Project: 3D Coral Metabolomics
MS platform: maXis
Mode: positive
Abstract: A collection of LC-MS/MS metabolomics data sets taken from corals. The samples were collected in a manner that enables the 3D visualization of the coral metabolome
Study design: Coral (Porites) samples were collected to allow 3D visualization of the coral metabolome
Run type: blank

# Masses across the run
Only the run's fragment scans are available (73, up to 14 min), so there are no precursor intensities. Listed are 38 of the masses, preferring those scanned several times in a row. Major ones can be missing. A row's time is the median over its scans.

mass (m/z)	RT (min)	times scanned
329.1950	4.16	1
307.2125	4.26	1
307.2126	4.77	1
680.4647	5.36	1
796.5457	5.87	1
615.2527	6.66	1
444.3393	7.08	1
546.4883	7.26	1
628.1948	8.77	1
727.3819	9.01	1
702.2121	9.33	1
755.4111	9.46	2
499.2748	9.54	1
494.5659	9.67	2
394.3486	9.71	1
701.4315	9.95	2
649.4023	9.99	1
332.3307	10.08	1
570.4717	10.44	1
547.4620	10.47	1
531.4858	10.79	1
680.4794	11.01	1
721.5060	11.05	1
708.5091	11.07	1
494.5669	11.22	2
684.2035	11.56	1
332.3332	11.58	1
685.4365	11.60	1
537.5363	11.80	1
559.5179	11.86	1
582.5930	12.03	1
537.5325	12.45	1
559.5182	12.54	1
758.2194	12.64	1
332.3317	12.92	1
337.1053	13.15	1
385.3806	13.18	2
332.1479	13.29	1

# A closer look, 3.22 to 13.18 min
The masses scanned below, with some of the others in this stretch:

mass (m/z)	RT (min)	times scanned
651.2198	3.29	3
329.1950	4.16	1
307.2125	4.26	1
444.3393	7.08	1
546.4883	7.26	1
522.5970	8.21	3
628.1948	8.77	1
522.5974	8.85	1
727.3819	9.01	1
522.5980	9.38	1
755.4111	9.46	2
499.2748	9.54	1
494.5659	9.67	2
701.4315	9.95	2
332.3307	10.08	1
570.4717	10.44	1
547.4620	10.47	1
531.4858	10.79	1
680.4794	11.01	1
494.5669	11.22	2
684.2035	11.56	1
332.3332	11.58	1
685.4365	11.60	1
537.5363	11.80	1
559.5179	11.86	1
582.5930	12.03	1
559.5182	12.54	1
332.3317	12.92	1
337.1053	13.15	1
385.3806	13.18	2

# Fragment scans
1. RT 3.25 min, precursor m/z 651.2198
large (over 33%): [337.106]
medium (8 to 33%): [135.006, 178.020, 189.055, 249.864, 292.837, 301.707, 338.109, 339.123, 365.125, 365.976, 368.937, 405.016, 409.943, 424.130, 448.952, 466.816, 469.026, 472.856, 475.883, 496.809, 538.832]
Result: Ion formula probably C36H36NaO10+.

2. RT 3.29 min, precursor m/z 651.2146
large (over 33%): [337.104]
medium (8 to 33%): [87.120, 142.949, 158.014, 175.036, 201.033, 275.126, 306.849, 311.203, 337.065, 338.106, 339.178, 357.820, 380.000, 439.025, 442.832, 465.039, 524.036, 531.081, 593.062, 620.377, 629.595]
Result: Tentative formulas, best first: C31H36N2NaO12+ 0.08. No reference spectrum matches.

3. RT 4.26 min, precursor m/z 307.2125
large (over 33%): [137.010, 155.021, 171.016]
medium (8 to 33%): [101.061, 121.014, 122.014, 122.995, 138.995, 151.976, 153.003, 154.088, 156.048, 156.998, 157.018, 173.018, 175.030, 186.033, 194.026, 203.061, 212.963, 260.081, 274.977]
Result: Low-mass fragments fit 101.061 C5H9O2+. No formula scored well. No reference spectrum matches.

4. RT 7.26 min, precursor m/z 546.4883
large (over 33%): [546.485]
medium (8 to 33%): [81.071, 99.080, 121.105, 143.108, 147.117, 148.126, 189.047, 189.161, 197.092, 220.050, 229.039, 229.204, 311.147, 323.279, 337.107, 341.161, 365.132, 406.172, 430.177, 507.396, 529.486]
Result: Ion formula probably C35H64NO3+. Much of the strong signal is not assigned to this ion.

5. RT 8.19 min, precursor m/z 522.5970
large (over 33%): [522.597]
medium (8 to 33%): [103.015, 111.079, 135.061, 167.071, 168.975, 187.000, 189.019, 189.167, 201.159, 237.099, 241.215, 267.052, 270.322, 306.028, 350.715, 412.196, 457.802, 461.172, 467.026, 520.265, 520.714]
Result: Ion formula probably C36H76N+.

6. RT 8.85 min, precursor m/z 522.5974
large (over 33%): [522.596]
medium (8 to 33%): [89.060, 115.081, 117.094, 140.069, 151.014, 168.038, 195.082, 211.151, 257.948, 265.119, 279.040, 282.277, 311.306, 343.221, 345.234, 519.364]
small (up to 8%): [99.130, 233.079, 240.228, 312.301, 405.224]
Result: Ion formula probably C36H76N+.

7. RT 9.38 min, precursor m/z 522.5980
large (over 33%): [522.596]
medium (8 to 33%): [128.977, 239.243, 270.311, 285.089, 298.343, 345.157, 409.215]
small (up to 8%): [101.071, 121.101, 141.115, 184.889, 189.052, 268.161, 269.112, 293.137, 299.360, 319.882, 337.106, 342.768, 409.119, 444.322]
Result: Ion formula probably C36H76N+.

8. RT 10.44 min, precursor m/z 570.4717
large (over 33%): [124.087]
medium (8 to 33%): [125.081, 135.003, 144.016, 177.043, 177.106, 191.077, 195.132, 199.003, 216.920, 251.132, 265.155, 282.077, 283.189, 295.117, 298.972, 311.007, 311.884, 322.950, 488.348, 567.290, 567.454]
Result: No formula scored well. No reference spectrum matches.

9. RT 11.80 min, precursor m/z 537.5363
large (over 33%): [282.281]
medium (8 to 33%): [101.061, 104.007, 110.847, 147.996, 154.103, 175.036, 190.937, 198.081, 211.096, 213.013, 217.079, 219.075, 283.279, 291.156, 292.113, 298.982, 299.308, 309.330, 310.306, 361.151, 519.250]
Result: Ion formula probably C34H69N2O2+.
Peaks: 101.061: C5H9O2+; 282.281: C18H36NO+; 299.308: C18H39N2O+
Ranked candidates for C34H68N2O2 [M+H]+: 0.38 N-[2-(hexadecanoylamino)ethyl]hexadecanamide, CCCCCCCCCCCCCCCC(=O)NCCNC(=O)CCCCCCCCCCCCCCC; 0.03 2-hexyl-N-[2-(2-hexyldecanoylamino)ethyl]decanamide, CCCCCCCCC(CCCCCC)C(=O)NCCNC(=O)C(CCCCCC)CCCCCCCC; 0.59 none of these

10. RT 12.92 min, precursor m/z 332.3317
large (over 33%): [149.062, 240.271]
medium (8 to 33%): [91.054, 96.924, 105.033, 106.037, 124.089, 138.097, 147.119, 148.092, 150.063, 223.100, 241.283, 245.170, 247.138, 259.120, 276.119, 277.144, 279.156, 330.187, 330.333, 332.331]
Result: Ion formula probably C23H42N+. Much of the strong signal is not assigned to this ion.

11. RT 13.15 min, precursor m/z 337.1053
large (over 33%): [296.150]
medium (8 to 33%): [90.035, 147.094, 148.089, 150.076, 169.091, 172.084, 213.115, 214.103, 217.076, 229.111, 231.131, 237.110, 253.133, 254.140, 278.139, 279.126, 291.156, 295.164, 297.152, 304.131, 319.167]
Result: Low-mass fragments fit 90.035 C6H4N+. No formula scored well. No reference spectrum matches.

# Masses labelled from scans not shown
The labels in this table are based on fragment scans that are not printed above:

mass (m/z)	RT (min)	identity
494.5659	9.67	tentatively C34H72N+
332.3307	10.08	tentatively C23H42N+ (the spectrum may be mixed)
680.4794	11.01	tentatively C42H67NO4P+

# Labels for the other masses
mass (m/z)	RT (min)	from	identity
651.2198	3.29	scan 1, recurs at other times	tentatively C36H36NaO10+ (perhaps background, or a peak's tail)
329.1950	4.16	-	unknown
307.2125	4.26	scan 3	unknown
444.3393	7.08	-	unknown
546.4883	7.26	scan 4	tentatively C35H64NO3+ (the spectrum may be mixed)
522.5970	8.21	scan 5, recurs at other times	tentatively C36H76N+ (perhaps background, or a peak's tail)
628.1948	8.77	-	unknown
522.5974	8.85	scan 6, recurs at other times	tentatively C36H76N+ (perhaps background, or a peak's tail)
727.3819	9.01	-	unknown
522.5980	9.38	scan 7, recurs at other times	tentatively C36H76N+ (perhaps background, or a peak's tail)
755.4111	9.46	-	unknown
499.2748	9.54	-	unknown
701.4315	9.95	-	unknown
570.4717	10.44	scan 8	unknown
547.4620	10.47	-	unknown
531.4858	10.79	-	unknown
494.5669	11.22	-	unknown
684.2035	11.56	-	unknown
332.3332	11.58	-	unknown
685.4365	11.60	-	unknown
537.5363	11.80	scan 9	tentatively C34H69N2O2+
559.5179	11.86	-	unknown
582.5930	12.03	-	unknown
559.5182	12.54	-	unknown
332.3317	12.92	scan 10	tentatively C23H42N+ (the spectrum may be mixed)
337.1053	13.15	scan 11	unknown
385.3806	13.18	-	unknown